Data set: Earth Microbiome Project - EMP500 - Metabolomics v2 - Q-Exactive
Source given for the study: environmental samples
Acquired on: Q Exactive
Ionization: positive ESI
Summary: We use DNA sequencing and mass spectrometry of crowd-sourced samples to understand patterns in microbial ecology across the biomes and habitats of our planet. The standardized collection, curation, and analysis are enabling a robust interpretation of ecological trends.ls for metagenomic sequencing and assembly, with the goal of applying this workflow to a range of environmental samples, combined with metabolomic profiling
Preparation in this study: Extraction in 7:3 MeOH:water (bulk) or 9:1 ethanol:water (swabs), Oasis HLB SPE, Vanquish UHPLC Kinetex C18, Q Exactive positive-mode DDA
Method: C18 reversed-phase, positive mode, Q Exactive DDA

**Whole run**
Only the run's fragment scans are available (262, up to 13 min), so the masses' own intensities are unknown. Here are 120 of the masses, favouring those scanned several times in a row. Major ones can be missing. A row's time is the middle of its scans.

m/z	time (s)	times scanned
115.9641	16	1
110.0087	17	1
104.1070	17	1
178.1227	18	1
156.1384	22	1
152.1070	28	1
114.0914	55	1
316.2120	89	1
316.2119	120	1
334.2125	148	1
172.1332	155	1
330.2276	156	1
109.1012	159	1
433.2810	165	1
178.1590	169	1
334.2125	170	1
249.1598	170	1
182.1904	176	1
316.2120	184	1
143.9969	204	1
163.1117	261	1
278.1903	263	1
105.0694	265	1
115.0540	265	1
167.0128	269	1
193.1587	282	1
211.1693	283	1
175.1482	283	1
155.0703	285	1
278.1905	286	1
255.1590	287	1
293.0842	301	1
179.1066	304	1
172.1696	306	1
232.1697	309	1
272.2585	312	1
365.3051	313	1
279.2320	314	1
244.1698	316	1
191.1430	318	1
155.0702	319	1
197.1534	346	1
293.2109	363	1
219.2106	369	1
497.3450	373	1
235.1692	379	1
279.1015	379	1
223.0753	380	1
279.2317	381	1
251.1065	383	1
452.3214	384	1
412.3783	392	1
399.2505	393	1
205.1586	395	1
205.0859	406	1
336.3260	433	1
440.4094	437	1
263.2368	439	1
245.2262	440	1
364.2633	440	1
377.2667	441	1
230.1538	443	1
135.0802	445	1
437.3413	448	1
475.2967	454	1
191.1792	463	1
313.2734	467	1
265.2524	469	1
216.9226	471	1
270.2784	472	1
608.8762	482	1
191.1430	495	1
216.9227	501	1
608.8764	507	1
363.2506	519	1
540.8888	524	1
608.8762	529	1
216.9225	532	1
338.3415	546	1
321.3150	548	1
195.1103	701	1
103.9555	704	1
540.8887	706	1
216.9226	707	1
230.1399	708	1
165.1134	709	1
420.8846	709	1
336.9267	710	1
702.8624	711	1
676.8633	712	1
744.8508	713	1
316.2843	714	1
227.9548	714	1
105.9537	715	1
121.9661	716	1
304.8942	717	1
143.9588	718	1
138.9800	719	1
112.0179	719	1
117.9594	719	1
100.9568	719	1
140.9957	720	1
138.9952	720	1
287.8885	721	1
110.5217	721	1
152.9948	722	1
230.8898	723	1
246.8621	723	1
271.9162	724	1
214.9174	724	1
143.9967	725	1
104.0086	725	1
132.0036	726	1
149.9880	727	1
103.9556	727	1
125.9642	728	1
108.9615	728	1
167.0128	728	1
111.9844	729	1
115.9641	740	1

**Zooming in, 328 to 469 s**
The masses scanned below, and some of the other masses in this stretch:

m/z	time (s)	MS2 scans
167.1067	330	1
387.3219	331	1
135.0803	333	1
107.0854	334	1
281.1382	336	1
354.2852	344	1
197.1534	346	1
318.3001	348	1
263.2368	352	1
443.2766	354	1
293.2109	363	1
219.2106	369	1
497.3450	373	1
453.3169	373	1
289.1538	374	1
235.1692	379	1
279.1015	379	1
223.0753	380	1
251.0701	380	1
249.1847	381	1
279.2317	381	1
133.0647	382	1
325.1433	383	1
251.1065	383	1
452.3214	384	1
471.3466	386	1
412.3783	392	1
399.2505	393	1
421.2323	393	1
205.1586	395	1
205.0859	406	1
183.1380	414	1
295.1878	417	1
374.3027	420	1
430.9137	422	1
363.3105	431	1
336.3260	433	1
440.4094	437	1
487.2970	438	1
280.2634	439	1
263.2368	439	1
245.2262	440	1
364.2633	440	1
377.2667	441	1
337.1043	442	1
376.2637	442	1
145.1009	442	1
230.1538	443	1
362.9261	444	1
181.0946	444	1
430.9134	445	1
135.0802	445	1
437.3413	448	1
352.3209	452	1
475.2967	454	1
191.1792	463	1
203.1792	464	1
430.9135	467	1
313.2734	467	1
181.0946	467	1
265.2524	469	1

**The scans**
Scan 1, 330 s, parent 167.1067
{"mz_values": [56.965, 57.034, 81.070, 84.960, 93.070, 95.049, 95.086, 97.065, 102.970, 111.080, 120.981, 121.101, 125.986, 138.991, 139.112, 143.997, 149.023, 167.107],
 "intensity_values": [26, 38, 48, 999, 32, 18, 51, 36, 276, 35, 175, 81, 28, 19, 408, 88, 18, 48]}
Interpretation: Composition C10H15O2+; not identified further. Much of the strong signal is not assigned to this ion.

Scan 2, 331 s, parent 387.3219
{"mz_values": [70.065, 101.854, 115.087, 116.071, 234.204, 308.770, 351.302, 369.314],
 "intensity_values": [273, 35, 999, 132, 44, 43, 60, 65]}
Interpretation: Tentatively 3-hydroxyhexadecanoyl ornithine, CCCCCCCCCCCCCC(O)CC(=O)NC(CCCN)C(=O)O or a related isomer (C21H42N2O4, [M+H]+). Likely class: Carboxylic acids and derivatives.
Peaks:
  116.071 C5H10NO2+
  115.087 C5H11N2O+
  70.065 C4H8N+

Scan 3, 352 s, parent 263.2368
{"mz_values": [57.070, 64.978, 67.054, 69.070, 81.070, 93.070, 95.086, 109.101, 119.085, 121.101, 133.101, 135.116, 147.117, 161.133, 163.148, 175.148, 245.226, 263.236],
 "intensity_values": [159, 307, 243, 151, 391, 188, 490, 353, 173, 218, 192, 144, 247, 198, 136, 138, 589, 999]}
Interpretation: Composition C18H31O+; not identified further. Likely class: Fatty Acyls.
Peaks:
  263.236 precursor
  245.226 C18H29+ (H2O lost)
  175.148 C13H19+ (C5H12O lost)
  163.148 C12H19+
  161.133 C12H17+
  147.117 C11H15+
  135.116 C10H15+
  133.101 C10H13+
  121.101 C9H13+
  119.085 C9H11+
  109.101 C8H13+
  95.086 C7H11+
  93.070 C7H9+
  81.070 C6H9+
  69.070 C5H9+
  67.054 C5H7+
  57.070 C4H9+

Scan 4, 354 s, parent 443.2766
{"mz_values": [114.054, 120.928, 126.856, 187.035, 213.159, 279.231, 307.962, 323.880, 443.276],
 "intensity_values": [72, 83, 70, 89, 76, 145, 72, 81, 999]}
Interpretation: Tentative composition C25H40NaO5+. A better scan would help confirm this.

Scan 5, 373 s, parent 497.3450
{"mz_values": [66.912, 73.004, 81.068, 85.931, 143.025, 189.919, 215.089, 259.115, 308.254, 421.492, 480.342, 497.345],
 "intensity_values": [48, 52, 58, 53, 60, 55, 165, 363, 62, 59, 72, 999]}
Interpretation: Tentative composition C26H50NaO7+.
Peaks:
  497.345 precursor
  259.115 C10H20NaO6+
  215.089 C8H16NaO5+
Chance of each structure for C26H50O7 [M+Na]+:
  CCCCCCCCCCCCCCCC(=O)OCCOCCOCCOCCC(=O)OC, p=0.11
  none of these, p=0.89

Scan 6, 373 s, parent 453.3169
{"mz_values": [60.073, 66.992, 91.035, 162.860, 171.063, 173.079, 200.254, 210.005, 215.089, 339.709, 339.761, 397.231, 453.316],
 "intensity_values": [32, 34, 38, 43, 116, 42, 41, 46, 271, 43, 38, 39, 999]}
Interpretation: Tentative composition C24H46NaO6+. A better scan would help confirm this.
Peaks:
  453.316 precursor
  215.089 C8H16NaO5+
  173.079 C6H14NaO4+
  171.063 C6H12NaO4+
Chance of each structure for C24H46O6 [M+Na]+:
  Diglyceryl monooleate, CCCCCCCCC=CCCCCCCCC(=O)OCC(O)COCC(O)CO, p=0.06
  CCCCCCCCC=CCCCCCCCC(=O)OC(O)CCOCCC(O)O, p=0.03
  Sorbitan stearate, CCCCCCCCCCCCCCCCCC(=O)OCC(O)C1OCC(O)C1O, p=0.03
  none of these, p=0.88

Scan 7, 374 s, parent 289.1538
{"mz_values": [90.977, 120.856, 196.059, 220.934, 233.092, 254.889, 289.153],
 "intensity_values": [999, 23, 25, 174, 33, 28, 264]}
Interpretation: Tentative composition C12H27NaO4P+. Much of the strong signal is not assigned to this ion.

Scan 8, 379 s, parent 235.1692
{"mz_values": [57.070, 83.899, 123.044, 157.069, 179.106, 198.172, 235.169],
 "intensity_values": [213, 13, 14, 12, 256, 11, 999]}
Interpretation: Likely 3,5-Ditert-butyl-4-hydroxybenzaldehyde, CC(C)(C)c1cc(C=O)cc(C(C)(C)C)c1O (C15H22O2, [M+H]+).
Peaks:
  235.169 precursor
  179.106 C11H15O2+ (*c1cc(C=O)cc(C(C)(C)C)c1O)
  123.044 C7H7O2+
  57.070 C4H9+ (*C(C)(C)C)
Chance of each structure for C15H22O2 [M+H]+:
  3,5-Ditert-butyl-4-hydroxybenzaldehyde, CC(C)(C)c1cc(C=O)cc(C(C)(C)C)c1O, p=0.88
  3,5-Di-tert-butylsalicylaldehyde, CC(C)(C)c1cc(C=O)c(O)c(C(C)(C)C)c1, p=0.06
  none of these, p=0.06

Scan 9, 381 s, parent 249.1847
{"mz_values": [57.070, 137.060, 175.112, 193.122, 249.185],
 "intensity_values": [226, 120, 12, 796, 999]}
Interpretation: Likely 3',5'-Bis(tert-butyl)-4'-hydroxyacetophenone, CC(=O)c1cc(C(C)(C)C)c(O)c(C(C)(C)C)c1 (C16H24O2, [M+H]+).
Peaks:
  249.185 precursor
  193.122 C12H17O2+ (*c1cc(C(C)=O)cc(C(C)(C)C)c1O)
  137.060 C8H9O2+
  57.070 C4H9+ (*C(C)(C)C)
Chance of each structure for C16H24O2 [M+H]+:
  3',5'-Bis(tert-butyl)-4'-hydroxyacetophenone, CC(=O)c1cc(C(C)(C)C)c(O)c(C(C)(C)C)c1, p=0.76
  1-(3,5-ditert-butyl-2-hydroxyphenyl)ethanone, CC(=O)c1cc(C(C)(C)C)cc(C(C)(C)C)c1O, p=0.03
  7-tert-butyl-2,2,8-trimethyl-3,4-dihydrochromen-6-ol, Cc1c2c(cc(O)c1C(C)(C)C)CCC(C)(C)O2, p=0.03
  none of these, p=0.18

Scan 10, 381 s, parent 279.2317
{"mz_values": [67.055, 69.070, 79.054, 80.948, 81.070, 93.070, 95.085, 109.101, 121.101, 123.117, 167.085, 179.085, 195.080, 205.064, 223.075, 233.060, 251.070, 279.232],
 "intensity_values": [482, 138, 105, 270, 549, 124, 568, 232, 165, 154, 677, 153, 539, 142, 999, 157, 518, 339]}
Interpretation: Composition C18H31O2+; not identified further. Much of the strong signal is not assigned to this ion.

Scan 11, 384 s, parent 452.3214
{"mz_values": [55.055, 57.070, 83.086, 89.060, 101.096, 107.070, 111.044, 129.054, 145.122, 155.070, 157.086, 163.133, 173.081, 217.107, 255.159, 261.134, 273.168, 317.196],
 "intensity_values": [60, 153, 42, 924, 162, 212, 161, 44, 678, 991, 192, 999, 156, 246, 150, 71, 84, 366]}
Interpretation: Likely Bis[2-(2-butoxyethoxy)ethyl] hexandioate, CCCCOCCOCCOC(=O)CCCCC(=O)OCCOCCOCCCC (C22H42O8, [M+NH4]+).
Peaks:
  217.107 C10H17O5+
  173.081 C8H13O4+
  163.133 C8H19O3+ (*OCCOCCOCCCC)
  157.086 C8H13O3+
  155.070 C8H11O3+
  145.122 C8H17O2+ (*CCOCCOCCCC)
  129.054 C6H9O3+
  111.044 C6H7O2+
  107.070 C4H11O3+
  101.096 C6H13O+ (*CCOCCCC)
  89.060 C4H9O2+
  83.086 C6H11+
  57.070 C4H9+ (*CCCC)
  55.055 C4H7+
Chance of each structure for C22H42O8 [M+NH4]+:
  Bis[2-(2-butoxyethoxy)ethyl] hexandioate, CCCCOCCOCCOC(=O)CCCCC(=O)OCCOCCOCCCC, p=0.71
  bis[2-(2-butoxyethoxy)ethyl] 2-propylpropanedioate, CCCCOCCOCCOC(=O)C(CCC)C(=O)OCCOCCOCCCC, p=0.03
  none of these, p=0.26

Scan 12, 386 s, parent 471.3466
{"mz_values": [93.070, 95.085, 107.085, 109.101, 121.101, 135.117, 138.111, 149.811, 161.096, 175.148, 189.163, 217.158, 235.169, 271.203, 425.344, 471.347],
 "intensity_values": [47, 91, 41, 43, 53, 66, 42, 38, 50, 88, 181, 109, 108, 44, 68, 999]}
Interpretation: Likely enoxolone, CC1(C(=O)O)CCC2(C)CCC3(C)C(=CC(=O)C4C5(C)CCC(O)C(C)(C)C5CCC43C)C2C1 (C30H46O4, [M+H]+). Likely class: Prenol lipids.
Peaks:
  471.347 precursor
  235.169 C15H23O2+
  217.158 C15H21O+
  189.163 C14H21+
  175.148 C13H19+
  161.096 C11H13O+
  135.117 C10H15+
  121.101 C9H13+
  109.101 C8H13+
  107.085 C8H11+
  95.085 C7H11+
  93.070 C7H9+
Chance of each structure for C30H46O4 [M+H]+:
  enoxolone, CC1(C(=O)O)CCC2(C)CCC3(C)C(=CC(=O)C4C5(C)CCC(O)C(C)(C)C5CCC43C)C2C1, p=0.81
  none of these, p=0.19

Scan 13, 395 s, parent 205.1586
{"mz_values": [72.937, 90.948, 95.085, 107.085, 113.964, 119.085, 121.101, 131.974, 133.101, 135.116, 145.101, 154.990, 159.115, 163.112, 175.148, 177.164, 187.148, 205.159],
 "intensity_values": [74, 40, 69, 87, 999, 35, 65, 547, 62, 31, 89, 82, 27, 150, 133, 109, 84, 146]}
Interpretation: Composition C14H21O+; not identified further. A better scan would help confirm this. Much of the strong signal is not assigned to this ion.

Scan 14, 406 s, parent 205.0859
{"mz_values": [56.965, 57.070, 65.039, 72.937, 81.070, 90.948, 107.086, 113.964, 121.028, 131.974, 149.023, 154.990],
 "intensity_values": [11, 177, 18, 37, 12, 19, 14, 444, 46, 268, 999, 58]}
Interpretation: Likely Monobutyl phthalate, CCCCOC(=O)c1ccccc1C(=O)O (C12H14O4, [M+H-H2O]+). Likely class: Benzene and substituted derivatives.
Peaks:
  149.023 C8H5O3+ (*C(=O)c1ccccc1C(=O)O)
  121.028 C7H5O2+ (*c1ccccc1C(=O)O)
  57.070 C4H9+ (*CCCC)
Chance of each structure for C12H14O4 [M+H-H2O]+:
  Monobutyl phthalate, CCCCOC(=O)c1ccccc1C(=O)O, p=0.74
  none of these, p=0.26

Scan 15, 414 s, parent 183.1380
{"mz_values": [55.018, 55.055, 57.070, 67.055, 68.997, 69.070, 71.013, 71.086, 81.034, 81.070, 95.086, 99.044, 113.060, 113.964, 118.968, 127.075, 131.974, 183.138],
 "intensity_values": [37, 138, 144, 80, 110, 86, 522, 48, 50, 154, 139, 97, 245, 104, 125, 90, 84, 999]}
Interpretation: Likely formula C11H18O2 ([M+H]+, ion C11H19O2+).
Peaks:
  183.138 precursor
  127.075 C7H11O2+ (C4H8 lost)
  113.060 C6H9O2+ (C5H10 lost)
  99.044 C5H7O2+ (C6H12 lost)
  95.086 C7H11+ (C4H8O2 lost)
  81.070 C6H9+
  81.034 C5H5O+
  71.086 C5H11+
  71.013 C3H3O2+
  69.070 C5H9+
  68.997 C3HO2+
  67.055 C5H7+
  57.070 C4H9+
  55.055 C4H7+
  55.018 C3H3O+
Chance of each structure for C11H18O2 [M+H]+:
  2-hexyl-2,3-dihydropyran-4-one, CCCCCCC1CC(=O)C=CO1, p=0.13
  4-hexyl-3-hydroxycyclopent-2-en-1-one, CCCCCCC1CC(=O)C=C1O, p=0.04
  2-methyl-2-pentyl-3H-pyran-4-one, CCCCCC1(C)CC(=O)C=CO1, p=0.04
  3-methyl-2-pentyl-2,3-dihydropyran-4-one, CCCCCC1OC=CC(=O)C1C, p=0.03
  none of these, p=0.76

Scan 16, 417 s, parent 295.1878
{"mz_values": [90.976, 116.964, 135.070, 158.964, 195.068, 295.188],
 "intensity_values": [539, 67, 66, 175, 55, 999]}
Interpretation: Composition C15H28NaO4+; not identified further. This ion alone may not settle the call.

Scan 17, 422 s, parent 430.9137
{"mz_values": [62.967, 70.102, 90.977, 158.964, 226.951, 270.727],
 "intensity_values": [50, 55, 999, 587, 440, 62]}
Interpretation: Likely salt cluster ion.

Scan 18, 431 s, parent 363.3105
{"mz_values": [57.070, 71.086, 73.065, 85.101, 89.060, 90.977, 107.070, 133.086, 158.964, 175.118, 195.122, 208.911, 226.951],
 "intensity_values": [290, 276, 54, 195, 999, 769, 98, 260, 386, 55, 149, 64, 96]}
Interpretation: Tentatively 3,6,9,12-Tetraoxatetracosan-1-ol, CCCCCCCCCCCCOCCOCCOCCOCCO or a related isomer (C20H42O5, [M+H]+). Likely class: Organooxygen compounds.
Peaks:
  195.122 C8H19O5+
  107.070 C4H11O3+
  85.101 C6H13+
  73.065 C4H9O+
  71.086 C5H11+
  57.070 C4H9+

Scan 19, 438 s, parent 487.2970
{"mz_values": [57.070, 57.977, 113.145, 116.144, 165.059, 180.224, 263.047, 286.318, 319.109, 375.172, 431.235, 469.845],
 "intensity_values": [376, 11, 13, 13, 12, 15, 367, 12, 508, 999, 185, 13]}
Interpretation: Tentatively CC(C)(C)c1cc2c(c(C(C)(C)C)c1)OP(=O)(O)Oc1c(cc(C(C)(C)C)cc1C(C)(C)C)C2 (C29H43O4P, [M+H]+). Likely class: Organic phosphoric acids and derivatives.
Peaks:
  431.235 C25H36O4P+ (C4H8 lost)
  375.172 C21H28O4P+
  319.109 C17H20O4P+
  263.047 C13H12O4P+
  57.070 C4H9+
Chance of each structure for C29H43O4P [M+H]+:
  CC(C)(C)c1cc2c(c(C(C)(C)C)c1)OP(=O)(O)Oc1c(cc(C(C)(C)C)cc1C(C)(C)C)C2, p=0.53
  CC(C)(C)c1ccc2c(C(C)(C)C)c1Cc1c(C(C)(C)C)ccc(c1C(C)(C)C)OP(=O)(O)O2, p=0.04
  COP1(=O)Oc2c(cc(C(C)(C)C)cc2C(C)(C)C)-c2cc(C(C)(C)C)cc(C(C)(C)C)c2O1, p=0.04
  CC(C)(C)c1cc2c(c(C(C)(C)C)c1)Cc1c(cc(C(C)(C)C)cc1C(C)(C)C)OP(=O)(O)O2, p=0.04
  none of these, p=0.35

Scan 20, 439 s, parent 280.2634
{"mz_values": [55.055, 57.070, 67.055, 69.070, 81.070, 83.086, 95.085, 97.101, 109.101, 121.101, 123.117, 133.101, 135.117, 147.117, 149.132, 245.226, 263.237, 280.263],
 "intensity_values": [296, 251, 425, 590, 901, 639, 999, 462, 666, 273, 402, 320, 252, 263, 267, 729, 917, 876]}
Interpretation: Composition C18H34NO+; not identified further. Likely class: Fatty Acyls.
Peaks:
  280.263 precursor
  263.237 C18H31O+ (NH3 lost)
  245.226 C18H29+ (H2O + NH3 lost)
  149.132 C11H17+
  147.117 C11H15+
  135.117 C10H15+
  133.101 C10H13+
  123.117 C9H15+
  121.101 C9H13+
  109.101 C8H13+
  97.101 C7H13+
  95.085 C7H11+
  83.086 C6H11+
  81.070 C6H9+
  69.070 C5H9+
  67.055 C5H7+
  57.070 C4H9+
  55.055 C4H7+

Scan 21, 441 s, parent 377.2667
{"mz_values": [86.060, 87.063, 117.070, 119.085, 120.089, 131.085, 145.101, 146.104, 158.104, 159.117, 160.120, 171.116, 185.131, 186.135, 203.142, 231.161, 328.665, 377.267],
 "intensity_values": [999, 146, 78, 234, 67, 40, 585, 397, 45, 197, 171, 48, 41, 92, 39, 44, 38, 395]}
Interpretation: Tentative composition C21H38NaO4+. This ion alone may not settle the call.

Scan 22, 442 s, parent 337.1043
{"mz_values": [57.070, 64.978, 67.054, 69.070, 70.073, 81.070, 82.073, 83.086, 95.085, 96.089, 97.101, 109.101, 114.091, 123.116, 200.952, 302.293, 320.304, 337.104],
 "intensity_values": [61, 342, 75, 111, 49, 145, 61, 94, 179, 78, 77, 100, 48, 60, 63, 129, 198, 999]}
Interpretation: Tentative composition C18H18NaO5+.

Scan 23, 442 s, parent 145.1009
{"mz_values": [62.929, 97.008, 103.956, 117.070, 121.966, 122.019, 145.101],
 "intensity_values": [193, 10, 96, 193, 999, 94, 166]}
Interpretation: Composition C11H13+; not identified further. A better scan would help confirm this. Much of the strong signal is not assigned to this ion.

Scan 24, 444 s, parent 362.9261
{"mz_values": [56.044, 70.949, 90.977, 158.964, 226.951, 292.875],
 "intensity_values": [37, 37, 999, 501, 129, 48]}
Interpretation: Likely salt cluster ion.

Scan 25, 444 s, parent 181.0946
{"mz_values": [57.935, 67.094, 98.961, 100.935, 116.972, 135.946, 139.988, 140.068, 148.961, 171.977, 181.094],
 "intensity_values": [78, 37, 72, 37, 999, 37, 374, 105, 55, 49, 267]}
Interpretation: Tentative composition C7H14N2NaO2+. Much of the strong signal is not assigned to this ion.

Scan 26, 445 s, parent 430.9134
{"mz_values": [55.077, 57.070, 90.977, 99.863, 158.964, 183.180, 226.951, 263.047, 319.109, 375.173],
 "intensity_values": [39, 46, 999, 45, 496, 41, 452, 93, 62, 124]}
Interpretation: Likely salt cluster ion.

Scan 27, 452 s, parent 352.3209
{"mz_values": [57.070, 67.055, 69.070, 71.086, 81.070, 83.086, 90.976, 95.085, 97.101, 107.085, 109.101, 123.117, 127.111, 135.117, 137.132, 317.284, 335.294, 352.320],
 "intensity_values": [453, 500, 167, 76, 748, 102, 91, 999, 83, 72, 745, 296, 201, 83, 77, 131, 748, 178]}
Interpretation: Tentatively the lipid FA 22:3 (C22H38O2, [M+NH4]+).
Peaks:
  352.320 precursor
  335.294 C22H39O2+ (NH3 lost)
  317.284 C22H37O+ (H2O + NH3 lost)
  137.132 C10H17+
  135.117 C10H15+
  127.111 C8H15O+
  123.117 C9H15+
  109.101 C8H13+
  107.085 C8H11+
  97.101 C7H13+
  95.085 C7H11+
  83.086 C6H11+
  81.070 C6H9+
  71.086 C5H11+
  69.070 C5H9+
  67.055 C5H7+
  57.070 C4H9+

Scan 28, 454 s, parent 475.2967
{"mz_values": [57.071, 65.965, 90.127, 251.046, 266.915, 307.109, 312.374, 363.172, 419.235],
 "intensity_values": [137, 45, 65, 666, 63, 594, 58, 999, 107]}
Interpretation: Tentatively bis(2,4-ditert-butylphenyl) hydrogen phosphate, CC(C)(C)c1ccc(OP(=O)(O)Oc2ccc(C(C)(C)C)cc2C(C)(C)C)c(C(C)(C)C)c1 (C28H43O4P, [M+H]+). Likely class: Organic phosphoric acids and derivatives.
Peaks:
  419.235 C24H36O4P+ (C4H8 lost)
  363.172 C20H28O4P+
  307.109 C16H20O4P+
  251.046 C12H12O4P+
  57.071 C4H9+
Chance of each structure for C28H43O4P [M+H]+:
  bis(2,4-ditert-butylphenyl) hydrogen phosphate, CC(C)(C)c1ccc(OP(=O)(O)Oc2ccc(C(C)(C)C)cc2C(C)(C)C)c(C(C)(C)C)c1, p=0.58
  none of these, p=0.42

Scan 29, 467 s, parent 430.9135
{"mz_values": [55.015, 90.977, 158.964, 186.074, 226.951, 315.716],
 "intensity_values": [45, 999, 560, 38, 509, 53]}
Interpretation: Likely salt cluster ion.

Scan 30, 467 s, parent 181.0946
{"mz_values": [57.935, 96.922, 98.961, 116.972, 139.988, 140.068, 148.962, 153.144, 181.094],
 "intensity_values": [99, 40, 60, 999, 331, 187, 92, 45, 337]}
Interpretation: Tentative composition C7H14N2NaO2+. Much of the strong signal is not assigned to this ion.

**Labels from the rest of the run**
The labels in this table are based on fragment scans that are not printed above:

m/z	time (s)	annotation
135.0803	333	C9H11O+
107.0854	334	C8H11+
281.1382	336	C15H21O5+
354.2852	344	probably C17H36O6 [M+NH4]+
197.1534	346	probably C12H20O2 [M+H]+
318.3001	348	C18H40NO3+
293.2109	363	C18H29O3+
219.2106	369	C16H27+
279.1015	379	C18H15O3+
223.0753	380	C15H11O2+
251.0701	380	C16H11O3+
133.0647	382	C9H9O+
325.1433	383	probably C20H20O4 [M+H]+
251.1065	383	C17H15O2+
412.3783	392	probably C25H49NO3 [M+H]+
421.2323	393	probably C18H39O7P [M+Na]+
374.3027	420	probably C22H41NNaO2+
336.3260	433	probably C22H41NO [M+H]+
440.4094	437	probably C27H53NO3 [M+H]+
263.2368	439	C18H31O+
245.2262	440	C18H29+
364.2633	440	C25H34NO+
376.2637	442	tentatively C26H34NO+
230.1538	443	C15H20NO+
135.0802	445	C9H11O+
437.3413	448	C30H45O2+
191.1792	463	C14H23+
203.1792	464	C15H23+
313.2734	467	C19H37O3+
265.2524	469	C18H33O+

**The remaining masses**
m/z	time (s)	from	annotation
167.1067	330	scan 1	probably C10H15O2+ (the spectrum may be mixed)
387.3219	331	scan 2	tentatively 3-hydroxyhexadecanoyl ornithine or an isomer, C21H42N2O4 [M+H]+
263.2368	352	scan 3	C18H31O+
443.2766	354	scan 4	tentatively C25H40NaO5+
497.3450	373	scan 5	tentatively C26H50NaO7+
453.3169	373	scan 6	tentatively C24H46NaO6+
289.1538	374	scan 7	tentatively C12H27NaO4P+ (the spectrum may be mixed)
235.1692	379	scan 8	likely 3,5-Ditert-butyl-4-hydroxybenzaldehyde, C15H22O2 [M+H]+, usually a lab contaminant
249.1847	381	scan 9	likely 3',5'-Bis(tert-butyl)-4'-hydroxyacetophenone, C16H24O2 [M+H]+, usually a lab contaminant
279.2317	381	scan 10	probably C18H31O2+ (the spectrum may be mixed)
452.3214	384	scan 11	likely Bis[2-(2-butoxyethoxy)ethyl] hexandioate, C22H42O8 [M+NH4]+, usually a lab contaminant
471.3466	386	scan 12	likely enoxolone, C30H46O4 [M+H]+
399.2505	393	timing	probably [M+H]+ of the molecule that gives 421.2323 (C18H39O7P)
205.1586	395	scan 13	probably C14H21O+ (the spectrum may be mixed)
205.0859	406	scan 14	likely Monobutyl phthalate, C12H14O4 [M+H-H2O]+, usually a lab contaminant
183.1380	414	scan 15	probably C11H18O2 [M+H]+
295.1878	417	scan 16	probably C15H28NaO4+
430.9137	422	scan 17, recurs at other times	probably a salt cluster ion (perhaps background, or a peak's tail)
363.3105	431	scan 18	tentatively 3,6,9,12-Tetraoxatetracosan-1-ol or an isomer, C20H42O5 [M+H]+, usually a lab contaminant
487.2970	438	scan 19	tentatively CC(C)(C)c1cc2c(c(C(C)(C)C)c1)OP(=O)(O)Oc1c(cc(C(C)(C)C)cc1C(C)(C)C)C2, C29H43O4P [M+H]+, usually a lab contaminant
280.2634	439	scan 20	C18H34NO+
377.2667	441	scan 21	tentatively C21H38NaO4+
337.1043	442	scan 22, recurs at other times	tentatively C18H18NaO5+ (perhaps background, or a peak's tail)
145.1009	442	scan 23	probably C11H13+ (the spectrum may be mixed)
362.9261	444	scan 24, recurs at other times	probably a salt cluster ion (perhaps background, or a peak's tail)
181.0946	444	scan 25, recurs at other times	tentatively C7H14N2NaO2+ (the spectrum may be mixed) (perhaps background, or a peak's tail)
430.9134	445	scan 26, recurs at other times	probably a salt cluster ion (perhaps background, or a peak's tail)
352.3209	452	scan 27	tentatively FA 22:3, C22H38O2 [M+NH4]+
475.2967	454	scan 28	tentatively bis(2,4-ditert-butylphenyl) hydrogen phosphate, C28H43O4P [M+H]+, usually a lab contaminant
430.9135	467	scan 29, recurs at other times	probably a salt cluster ion (perhaps background, or a peak's tail)
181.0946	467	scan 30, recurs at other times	tentatively C7H14N2NaO2+ (the spectrum may be mixed) (perhaps background, or a peak's tail)

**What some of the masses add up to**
- At 393 s, 2 masses probably come from one molecule, C18H39O7P: 421.2323 [M+Na]+ and 399.2505 [M+H]+.